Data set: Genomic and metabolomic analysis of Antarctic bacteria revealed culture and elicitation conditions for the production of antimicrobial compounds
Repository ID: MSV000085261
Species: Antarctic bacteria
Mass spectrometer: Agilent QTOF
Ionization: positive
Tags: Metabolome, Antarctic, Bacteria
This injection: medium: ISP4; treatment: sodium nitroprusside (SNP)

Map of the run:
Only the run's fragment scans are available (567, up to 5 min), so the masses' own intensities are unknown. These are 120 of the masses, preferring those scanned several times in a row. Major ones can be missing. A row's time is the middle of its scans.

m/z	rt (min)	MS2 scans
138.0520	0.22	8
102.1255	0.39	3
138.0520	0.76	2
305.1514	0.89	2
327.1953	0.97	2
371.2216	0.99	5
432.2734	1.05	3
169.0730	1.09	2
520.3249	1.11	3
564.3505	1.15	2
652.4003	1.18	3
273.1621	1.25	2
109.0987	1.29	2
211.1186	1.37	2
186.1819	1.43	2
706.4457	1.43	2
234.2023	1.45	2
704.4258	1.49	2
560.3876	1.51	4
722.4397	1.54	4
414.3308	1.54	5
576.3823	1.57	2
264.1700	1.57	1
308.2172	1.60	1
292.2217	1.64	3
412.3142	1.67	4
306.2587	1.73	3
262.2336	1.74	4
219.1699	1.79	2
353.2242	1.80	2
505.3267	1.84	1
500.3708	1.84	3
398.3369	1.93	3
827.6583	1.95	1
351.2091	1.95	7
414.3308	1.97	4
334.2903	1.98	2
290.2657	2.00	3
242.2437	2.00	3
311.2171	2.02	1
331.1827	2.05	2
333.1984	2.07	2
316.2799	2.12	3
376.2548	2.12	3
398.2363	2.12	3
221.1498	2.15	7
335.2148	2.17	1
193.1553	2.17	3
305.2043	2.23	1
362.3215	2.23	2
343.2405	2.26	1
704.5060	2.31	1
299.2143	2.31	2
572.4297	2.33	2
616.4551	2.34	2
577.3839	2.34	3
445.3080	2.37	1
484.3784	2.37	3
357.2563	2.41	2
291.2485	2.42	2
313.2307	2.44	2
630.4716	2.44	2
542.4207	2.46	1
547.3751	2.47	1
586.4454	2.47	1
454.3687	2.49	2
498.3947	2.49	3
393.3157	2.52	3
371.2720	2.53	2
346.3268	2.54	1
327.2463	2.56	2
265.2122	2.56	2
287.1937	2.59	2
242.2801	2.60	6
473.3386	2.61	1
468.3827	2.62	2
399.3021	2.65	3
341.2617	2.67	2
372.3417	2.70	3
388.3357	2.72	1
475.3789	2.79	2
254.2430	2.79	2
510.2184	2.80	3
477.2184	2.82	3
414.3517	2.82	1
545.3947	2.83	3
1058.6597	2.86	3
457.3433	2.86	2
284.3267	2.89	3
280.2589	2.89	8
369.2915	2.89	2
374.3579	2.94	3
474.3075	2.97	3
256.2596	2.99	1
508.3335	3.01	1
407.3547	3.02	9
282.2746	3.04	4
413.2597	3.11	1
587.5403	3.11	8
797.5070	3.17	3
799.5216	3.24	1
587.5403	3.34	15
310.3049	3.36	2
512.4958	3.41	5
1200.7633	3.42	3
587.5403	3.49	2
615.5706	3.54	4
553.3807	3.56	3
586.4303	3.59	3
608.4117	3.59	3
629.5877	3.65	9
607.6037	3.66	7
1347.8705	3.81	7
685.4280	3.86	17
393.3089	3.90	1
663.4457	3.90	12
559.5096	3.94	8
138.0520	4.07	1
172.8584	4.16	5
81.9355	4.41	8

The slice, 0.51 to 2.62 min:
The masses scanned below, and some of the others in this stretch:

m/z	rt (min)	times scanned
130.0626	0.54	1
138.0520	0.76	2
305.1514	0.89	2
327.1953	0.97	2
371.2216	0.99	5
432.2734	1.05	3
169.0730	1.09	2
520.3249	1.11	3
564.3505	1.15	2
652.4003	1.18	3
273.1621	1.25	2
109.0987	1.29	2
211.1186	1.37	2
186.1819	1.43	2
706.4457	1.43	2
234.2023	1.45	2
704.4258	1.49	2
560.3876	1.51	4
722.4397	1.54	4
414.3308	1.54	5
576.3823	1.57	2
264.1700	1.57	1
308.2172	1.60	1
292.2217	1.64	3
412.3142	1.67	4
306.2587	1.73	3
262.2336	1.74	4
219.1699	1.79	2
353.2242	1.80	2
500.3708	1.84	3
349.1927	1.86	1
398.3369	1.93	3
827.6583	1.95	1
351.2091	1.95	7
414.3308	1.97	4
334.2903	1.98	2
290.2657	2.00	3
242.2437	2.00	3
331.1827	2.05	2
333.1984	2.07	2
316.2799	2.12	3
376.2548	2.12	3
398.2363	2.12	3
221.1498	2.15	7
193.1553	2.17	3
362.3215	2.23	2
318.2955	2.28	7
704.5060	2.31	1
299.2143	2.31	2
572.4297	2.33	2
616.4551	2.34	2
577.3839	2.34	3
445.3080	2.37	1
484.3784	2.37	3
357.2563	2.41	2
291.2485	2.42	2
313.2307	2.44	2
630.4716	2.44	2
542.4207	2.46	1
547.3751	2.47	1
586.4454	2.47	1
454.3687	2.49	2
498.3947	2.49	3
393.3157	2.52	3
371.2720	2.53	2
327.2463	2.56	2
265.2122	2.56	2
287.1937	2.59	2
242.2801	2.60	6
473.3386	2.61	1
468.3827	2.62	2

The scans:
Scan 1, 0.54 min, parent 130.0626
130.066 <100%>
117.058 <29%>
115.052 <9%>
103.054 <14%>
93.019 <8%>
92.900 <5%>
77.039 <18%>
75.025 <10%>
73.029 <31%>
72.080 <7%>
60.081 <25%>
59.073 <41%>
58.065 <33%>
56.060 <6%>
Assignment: Low-mass fragments fit 77.039 C6H5+, 73.029 C3H5O2+, 58.065 C3H8N+. No confident formula. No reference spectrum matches.

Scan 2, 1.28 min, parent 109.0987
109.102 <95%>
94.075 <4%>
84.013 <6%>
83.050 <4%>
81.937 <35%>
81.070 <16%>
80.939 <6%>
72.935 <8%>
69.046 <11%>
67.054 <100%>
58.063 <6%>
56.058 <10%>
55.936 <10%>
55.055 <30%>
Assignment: No confident formula. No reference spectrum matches.

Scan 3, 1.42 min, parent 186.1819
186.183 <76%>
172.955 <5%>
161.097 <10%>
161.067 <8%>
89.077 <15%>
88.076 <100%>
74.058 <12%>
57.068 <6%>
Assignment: Low-mass fragments fit 57.068 C4H9+. No confident formula. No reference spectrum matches.

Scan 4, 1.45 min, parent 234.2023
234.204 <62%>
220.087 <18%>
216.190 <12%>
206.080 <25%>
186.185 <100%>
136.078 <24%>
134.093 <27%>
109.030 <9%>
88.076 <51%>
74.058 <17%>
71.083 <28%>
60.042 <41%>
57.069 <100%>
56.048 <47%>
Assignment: Mass differences fit H2O to 216.190. No confident formula. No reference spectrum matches.

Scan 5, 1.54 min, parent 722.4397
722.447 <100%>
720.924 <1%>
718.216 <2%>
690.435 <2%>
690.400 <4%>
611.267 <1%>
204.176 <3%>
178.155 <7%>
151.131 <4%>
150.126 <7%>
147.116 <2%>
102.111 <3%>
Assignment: Ion formula probably C39H64NO11+. A better scan would help confirm this.

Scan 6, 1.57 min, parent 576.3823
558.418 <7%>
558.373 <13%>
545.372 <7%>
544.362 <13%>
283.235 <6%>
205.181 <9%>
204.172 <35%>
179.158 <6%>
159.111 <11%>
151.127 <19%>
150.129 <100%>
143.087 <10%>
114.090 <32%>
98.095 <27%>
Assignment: Mass differences fit H2O to 558.373. Low-mass fragments fit 98.095 C6H12N+. No confident formula. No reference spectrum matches.

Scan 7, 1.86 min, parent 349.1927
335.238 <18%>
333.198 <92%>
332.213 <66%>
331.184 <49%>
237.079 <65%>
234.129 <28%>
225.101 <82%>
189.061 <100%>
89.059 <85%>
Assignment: Mass differences fit H2O to 331.184. Low-mass fragments fit 89.059 C4H9O2+. Often a marker: 89.059 (polyethylene glycol unit); isomers are possible. Candidate ion formulas, none certain: C19H29N2O2S+, score 0.42. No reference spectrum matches.

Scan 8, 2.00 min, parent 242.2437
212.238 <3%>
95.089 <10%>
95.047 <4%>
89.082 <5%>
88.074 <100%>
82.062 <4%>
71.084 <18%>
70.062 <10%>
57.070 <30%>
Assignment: Fragments: 88.074 C4H10NO+, 57.070 C4H9+. Ion C15H32NO+, likely [M+H]+ of C15H31NO; structure open.
Candidates for C15H31NO [M+H]+, with the chance of each: 4-undecylmorpholine, CCCCCCCCCCCN1CCOCC1, p=0.34 | not listed, p=0.66

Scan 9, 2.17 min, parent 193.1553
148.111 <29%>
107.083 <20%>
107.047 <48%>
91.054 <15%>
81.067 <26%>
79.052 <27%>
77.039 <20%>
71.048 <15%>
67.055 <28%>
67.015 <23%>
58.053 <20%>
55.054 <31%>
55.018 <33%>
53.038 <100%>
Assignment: Low-mass fragments fit 55.054 C4H7+. No confident formula. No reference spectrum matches.

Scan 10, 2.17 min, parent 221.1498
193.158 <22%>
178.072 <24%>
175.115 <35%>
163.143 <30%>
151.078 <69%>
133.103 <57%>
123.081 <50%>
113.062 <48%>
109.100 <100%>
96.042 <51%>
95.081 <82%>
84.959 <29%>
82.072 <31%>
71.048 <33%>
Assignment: No confident formula. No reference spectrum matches.

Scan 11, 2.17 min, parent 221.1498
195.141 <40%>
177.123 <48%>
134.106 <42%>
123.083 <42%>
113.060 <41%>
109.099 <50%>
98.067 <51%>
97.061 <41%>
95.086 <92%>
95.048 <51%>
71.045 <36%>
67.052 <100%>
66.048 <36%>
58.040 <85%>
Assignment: Low-mass fragments fit 95.086 C7H11+. No confident formula. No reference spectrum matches.

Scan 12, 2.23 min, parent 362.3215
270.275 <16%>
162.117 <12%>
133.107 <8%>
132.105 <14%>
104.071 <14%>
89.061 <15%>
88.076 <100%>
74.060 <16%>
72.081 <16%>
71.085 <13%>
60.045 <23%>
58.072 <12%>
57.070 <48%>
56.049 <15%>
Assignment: Low-mass fragments fit 88.076 C4H10NO+, 74.060 C3H8NO+, 72.081 C4H10N+, 60.045 C2H6NO+, 57.070 C4H9+. Candidate ion formulas, none certain: C20H44NO4+, score 0.09. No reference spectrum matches.

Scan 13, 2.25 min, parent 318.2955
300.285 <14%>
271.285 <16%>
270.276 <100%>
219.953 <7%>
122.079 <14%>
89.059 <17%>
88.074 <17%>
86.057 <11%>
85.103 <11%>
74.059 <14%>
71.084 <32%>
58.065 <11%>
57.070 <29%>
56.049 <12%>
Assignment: Mass differences fit H2O to 300.285. Ion formula probably C18H40NO3+.

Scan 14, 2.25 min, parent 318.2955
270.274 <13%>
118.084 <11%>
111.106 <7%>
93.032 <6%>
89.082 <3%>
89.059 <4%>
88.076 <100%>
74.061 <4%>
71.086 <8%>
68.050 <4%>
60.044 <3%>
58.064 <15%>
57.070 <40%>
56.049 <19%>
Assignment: Ion C18H40NO3+, likely [M]+ of C18H40NO3; structure open. Class: Organonitrogen compounds.
Candidates, with the chance of each: N,N-bis(2-hydroxyethyl)tetradecan-1-amine oxide, CCCCCCCCCCCCCC[N+]([O-])(CCO)CCO as [M+H]+, p=0.07 | dodecyl-tris(2-hydroxyethyl)azanium, CCCCCCCCCCCC[N+](CCO)(CCO)CCO as [M]+, p=0.03 | not listed, p=0.90

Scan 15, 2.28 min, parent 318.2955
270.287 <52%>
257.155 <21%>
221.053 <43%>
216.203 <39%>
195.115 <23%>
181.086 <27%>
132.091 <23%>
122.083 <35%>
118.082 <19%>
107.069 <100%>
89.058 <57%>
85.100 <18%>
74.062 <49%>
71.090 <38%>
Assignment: Ion formula probably C18H40NO3+. A better scan would help confirm this.

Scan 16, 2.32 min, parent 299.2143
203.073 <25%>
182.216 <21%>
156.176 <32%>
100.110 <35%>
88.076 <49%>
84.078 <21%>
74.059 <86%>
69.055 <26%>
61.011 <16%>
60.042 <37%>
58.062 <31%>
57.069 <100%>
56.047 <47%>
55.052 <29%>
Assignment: Low-mass fragments fit 100.110 C6H14N+, 88.076 C4H10NO+, 74.059 C3H8NO+, 57.069 C4H9+. No confident formula. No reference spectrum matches.

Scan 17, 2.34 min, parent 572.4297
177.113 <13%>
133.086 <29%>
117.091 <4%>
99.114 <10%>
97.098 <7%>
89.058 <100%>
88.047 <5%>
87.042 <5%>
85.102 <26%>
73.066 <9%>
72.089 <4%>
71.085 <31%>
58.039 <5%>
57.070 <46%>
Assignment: [M+NH4]+ of C28H58O10; a weak lead is CCCCCCCCCCOCCOCCOCCOCCOCCOCCOCCOCCOCCO or something close to it. Class: Organooxygen compounds.

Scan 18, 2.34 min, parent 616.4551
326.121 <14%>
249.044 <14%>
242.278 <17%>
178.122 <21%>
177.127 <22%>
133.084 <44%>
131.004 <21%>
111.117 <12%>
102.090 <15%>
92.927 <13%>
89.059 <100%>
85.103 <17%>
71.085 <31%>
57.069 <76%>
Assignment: Ion formula probably C30H66NO11+. A better scan would help confirm this.

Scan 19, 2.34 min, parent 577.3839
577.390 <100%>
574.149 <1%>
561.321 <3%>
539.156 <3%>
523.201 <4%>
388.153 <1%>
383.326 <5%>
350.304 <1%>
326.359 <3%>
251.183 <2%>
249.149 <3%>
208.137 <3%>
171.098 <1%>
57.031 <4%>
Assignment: Elutes with scan 17, and the two masses fit one molecule, C28H58O10, as [M+NH4]+ there and [M+Na]+ here. The ion is then C28H58NaO10+.

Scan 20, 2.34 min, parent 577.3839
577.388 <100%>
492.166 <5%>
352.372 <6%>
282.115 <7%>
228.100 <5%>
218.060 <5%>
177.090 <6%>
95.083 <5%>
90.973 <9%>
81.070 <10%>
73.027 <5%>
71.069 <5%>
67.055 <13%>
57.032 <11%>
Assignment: Appears at about the same time as scan 17, and the two masses fit one molecule, C28H58O10, as [M+NH4]+ there and [M+Na]+ here. The ion is then C28H58NaO10+.

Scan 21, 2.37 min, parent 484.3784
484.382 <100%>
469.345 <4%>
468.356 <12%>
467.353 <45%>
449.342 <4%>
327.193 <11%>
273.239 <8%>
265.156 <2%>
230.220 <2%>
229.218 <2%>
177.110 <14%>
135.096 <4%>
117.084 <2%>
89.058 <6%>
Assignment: Mass differences fit NH3 to 467.353. Ion formula probably C24H54NO8+. A better scan would help confirm this.
Candidates for C24H50O8 [M+NH4]+, with the chance of each: CCCCCCCCCCOCCOCCOCCOCCOCCOCCOCCO, p=0.24 | not listed, p=0.76

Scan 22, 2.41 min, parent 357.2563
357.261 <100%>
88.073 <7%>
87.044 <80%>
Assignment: Ion C18H38NaO5+, likely [M+Na]+ of C18H38O5; structure open. This ion alone may not settle the call.

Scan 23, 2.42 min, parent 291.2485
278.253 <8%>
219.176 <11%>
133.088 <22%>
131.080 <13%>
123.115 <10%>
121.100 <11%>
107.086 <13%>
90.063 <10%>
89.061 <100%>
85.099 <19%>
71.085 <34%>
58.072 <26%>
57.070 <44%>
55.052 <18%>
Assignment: Low-mass fragments fit 89.061 C4H9O2+, 71.085 C5H11+, 57.070 C4H9+, 55.052 C4H7+. Often a marker: 89.061 (polyethylene glycol unit); isomers are possible. No confident formula. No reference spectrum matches.

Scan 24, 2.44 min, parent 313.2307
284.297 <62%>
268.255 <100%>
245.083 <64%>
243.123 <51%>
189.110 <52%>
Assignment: Ion formula probably C16H34NaO4+. This ion alone may not settle the call.

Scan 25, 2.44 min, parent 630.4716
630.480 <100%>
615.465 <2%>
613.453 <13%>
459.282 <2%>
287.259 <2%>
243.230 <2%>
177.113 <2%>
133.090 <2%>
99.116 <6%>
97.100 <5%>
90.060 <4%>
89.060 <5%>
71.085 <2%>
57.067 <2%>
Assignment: Ion C31H68NO11+, likely [M+NH4]+ of C31H64O11; structure open. A better scan would help confirm this.
Candidates for C31H64O11 [M+NH4]+, with the chance of each: CCCCCCCCCCCOCCOCCOCCOCCOCCOCCOCCOCCOCCOCCO, p=0.31 | CCCCCC(CCCCC)OCCOCCOCCOCCOCCOCCOCCOCCOCCOCCO, p=0.03 | CCCCCCOCCOCCOCCOCCOCCOCCOCCOCCOCCOCCOCCCCC, p=0.03 | CCCCCCCCCCCCCOC(O)COCCOCCOCCOCCOCCOCCOCCOCCO, p=0.03 | not listed, p=0.60

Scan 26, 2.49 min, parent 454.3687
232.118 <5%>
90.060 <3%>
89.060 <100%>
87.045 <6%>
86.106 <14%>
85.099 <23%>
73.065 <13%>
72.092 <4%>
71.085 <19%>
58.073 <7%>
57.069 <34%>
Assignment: Assigned ions: 89.060 C4H9O2+, 87.045 C4H7O2+, 73.065 C4H9O+, 71.085 C5H11+, 57.069 C4H9+. [M+NH4]+ of C23H48O7; a weak lead is CCCCCCCCCCCOCCOCCOCCOCCOCCOCCO or something close to it. Class: Organooxygen compounds.

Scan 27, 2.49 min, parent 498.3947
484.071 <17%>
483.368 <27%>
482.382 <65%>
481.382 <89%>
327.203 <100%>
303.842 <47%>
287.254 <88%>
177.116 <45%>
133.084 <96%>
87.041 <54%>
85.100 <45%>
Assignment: Ion formula probably C25H56NO8+. A better scan would help confirm this.

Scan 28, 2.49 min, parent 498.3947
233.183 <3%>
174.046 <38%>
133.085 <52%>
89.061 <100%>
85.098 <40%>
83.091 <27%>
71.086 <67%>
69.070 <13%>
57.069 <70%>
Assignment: Fragments: 89.061 C4H9O2+, 57.069 C4H9+. [M+NH4]+ of C25H52O8; a weak lead is CCCCCCCCCCCOCCOCCOCCOCCOCCOCCOCCO or something close to it. Class: Organooxygen compounds.

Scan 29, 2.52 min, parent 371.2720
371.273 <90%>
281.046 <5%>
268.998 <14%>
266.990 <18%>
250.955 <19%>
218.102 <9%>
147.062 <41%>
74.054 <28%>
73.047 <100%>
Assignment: Ion formula C19H40NaO5+; adduct and structure open. This ion alone may not settle the call. Much of the strong signal is not assigned to this ion.

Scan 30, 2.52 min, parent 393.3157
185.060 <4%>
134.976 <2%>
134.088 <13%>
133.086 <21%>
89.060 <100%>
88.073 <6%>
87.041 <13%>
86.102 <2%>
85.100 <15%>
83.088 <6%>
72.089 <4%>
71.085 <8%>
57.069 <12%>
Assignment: Fragments: 85.100 C6H13+, 71.085 C5H11+, 57.069 C4H9+. [M+H]+ of C21H44O6; a weak lead is 2-[2-[2-[2-(2-undecoxyethoxy)ethoxy]ethoxy]ethoxy]ethanol, CCCCCCCCCCCOCCOCCOCCOCCOCCO or something close to it. Class: Organooxygen compounds.

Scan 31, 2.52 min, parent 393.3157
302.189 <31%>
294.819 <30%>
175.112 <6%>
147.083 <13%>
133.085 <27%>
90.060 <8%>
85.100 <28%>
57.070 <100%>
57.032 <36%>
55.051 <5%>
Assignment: Ion C21H45O6+, likely [M+H]+ of C21H44O6; structure open. Class: Organooxygen compounds. A better scan would help confirm this.
Candidates for C21H44O6 [M+H]+, with the chance of each: 2-[2-[2-[2-(2-undecoxyethoxy)ethoxy]ethoxy]ethoxy]ethanol, CCCCCCCCCCCOCCOCCOCCOCCOCCO, p=0.44 | CCCCCCCCCCOCCOCCOCCOCCOCCOC, p=0.04 | CCCCCCC(C)CCCOCCOCCOCCOCCOCCO, p=0.03 | not listed, p=0.49

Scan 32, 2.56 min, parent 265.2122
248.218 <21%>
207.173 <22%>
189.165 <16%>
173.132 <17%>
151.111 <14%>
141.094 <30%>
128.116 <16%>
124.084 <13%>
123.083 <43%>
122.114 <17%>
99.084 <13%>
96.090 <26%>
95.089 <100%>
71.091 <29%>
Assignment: No confident formula. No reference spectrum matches.

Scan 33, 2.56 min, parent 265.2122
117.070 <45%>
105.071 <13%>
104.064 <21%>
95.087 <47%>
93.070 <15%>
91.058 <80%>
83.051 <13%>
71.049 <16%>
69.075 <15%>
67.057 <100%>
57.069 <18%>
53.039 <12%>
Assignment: Low-mass fragments fit 57.069 C4H9+, 53.039 C4H5+. No confident formula. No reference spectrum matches.

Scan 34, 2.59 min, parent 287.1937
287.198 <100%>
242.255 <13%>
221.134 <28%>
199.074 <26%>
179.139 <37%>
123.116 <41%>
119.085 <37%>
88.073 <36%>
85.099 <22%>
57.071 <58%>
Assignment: Low-mass fragments fit 85.099 C6H13+, 57.071 C4H9+. Candidate ion formulas, none certain: C14H27N2O4+, score 0.14. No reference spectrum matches.

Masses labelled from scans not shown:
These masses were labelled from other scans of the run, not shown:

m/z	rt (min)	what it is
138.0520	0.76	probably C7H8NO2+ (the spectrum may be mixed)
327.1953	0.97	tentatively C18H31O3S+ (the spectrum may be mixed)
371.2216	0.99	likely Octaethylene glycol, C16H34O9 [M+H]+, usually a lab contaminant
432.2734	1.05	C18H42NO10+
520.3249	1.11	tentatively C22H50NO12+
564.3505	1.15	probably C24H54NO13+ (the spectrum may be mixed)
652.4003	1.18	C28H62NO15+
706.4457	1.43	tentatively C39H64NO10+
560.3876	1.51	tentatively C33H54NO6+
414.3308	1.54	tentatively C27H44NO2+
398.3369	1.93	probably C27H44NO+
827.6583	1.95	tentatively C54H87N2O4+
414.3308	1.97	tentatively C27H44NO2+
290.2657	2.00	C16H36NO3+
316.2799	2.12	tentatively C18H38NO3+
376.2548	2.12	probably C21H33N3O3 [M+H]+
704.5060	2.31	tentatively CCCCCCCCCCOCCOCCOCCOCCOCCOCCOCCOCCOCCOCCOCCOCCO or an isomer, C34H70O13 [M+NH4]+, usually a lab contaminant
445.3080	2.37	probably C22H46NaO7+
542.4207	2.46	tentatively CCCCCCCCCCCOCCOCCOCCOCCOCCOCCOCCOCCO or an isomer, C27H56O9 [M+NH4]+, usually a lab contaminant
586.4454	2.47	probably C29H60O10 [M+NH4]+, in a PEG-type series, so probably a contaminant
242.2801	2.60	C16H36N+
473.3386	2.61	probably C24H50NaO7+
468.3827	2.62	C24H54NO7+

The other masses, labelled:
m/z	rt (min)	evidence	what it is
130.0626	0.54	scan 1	unlabelled
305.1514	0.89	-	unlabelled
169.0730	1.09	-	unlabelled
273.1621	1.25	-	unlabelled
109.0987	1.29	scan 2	unlabelled
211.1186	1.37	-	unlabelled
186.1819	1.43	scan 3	unlabelled
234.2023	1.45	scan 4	unlabelled
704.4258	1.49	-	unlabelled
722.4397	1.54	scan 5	tentatively C39H64NO11+
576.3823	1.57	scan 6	unlabelled
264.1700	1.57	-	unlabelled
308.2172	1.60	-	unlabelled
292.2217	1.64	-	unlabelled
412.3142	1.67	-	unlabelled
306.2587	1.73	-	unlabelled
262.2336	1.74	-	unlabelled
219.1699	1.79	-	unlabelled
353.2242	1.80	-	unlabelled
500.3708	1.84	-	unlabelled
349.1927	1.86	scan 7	unlabelled
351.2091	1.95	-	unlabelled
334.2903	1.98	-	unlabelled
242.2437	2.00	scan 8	probably C15H31NO [M+H]+
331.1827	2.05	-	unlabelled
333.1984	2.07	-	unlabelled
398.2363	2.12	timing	probably [M+Na]+ of the molecule that gives 376.2548 (C21H33N3O3)
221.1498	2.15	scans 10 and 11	unlabelled
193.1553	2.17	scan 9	unlabelled
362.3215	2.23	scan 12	unlabelled
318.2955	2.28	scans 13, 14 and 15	probably C18H40NO3 [M]+
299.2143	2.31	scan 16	unlabelled
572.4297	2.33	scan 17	tentatively CCCCCCCCCCOCCOCCOCCOCCOCCOCCOCCOCCOCCO or an isomer, C28H58O10 [M+NH4]+, usually a lab contaminant
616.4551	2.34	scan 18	tentatively C30H66NO11+
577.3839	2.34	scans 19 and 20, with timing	probably [M+Na]+ of the molecule that gives 572.4297 (tentatively CCCCCCCCCCOCCOCCOCCOCCOCCOCCOCCOCCOCCO or an isomer), usually a lab contaminant
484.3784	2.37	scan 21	tentatively C24H54NO8+
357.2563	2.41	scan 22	probably C18H38O5 [M+Na]+
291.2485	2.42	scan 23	unlabelled
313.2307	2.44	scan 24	tentatively C16H34NaO4+
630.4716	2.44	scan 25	probably C31H64O11 [M+NH4]+, in a PEG-type series, so probably a contaminant
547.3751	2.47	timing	probably [M+Na]+ of the molecule that gives 542.4207 (tentatively CCCCCCCCCCCOCCOCCOCCOCCOCCOCCOCCOCCO or an isomer), usually a lab contaminant
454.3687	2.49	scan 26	tentatively CCCCCCCCCCCOCCOCCOCCOCCOCCOCCO or an isomer, C23H48O7 [M+NH4]+, usually a lab contaminant
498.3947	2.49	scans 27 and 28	tentatively CCCCCCCCCCCOCCOCCOCCOCCOCCOCCOCCO or an isomer, C25H52O8 [M+NH4]+, usually a lab contaminant
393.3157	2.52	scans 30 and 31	tentatively 2-[2-[2-[2-(2-undecoxyethoxy)ethoxy]ethoxy]ethoxy]ethanol or an isomer, C21H44O6 [M+H]+, usually a lab contaminant
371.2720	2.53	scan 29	probably C19H40NaO5+ (the spectrum may be mixed)
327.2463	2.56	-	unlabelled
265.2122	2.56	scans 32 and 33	unlabelled
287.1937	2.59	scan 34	unlabelled

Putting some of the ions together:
- At 2.12 min, 2 masses probably come from one molecule, C21H33N3O3: 376.2548 [M+H]+ and 398.2363 [M+Na]+.
- At 2.33 min, 2 masses probably come from one molecule, tentatively CCCCCCCCCCOCCOCCOCCOCCOCCOCCOCCOCCOCCO or an isomer (C28H58O10), usually a lab contaminant: 572.4297 [M+NH4]+ and 577.3839 [M+Na]+.
- At 2.46 min, 2 masses probably come from one molecule, tentatively CCCCCCCCCCCOCCOCCOCCOCCOCCOCCOCCOCCO or an isomer (C27H56O9), usually a lab contaminant: 542.4207 [M+NH4]+ and 547.3751 [M+Na]+.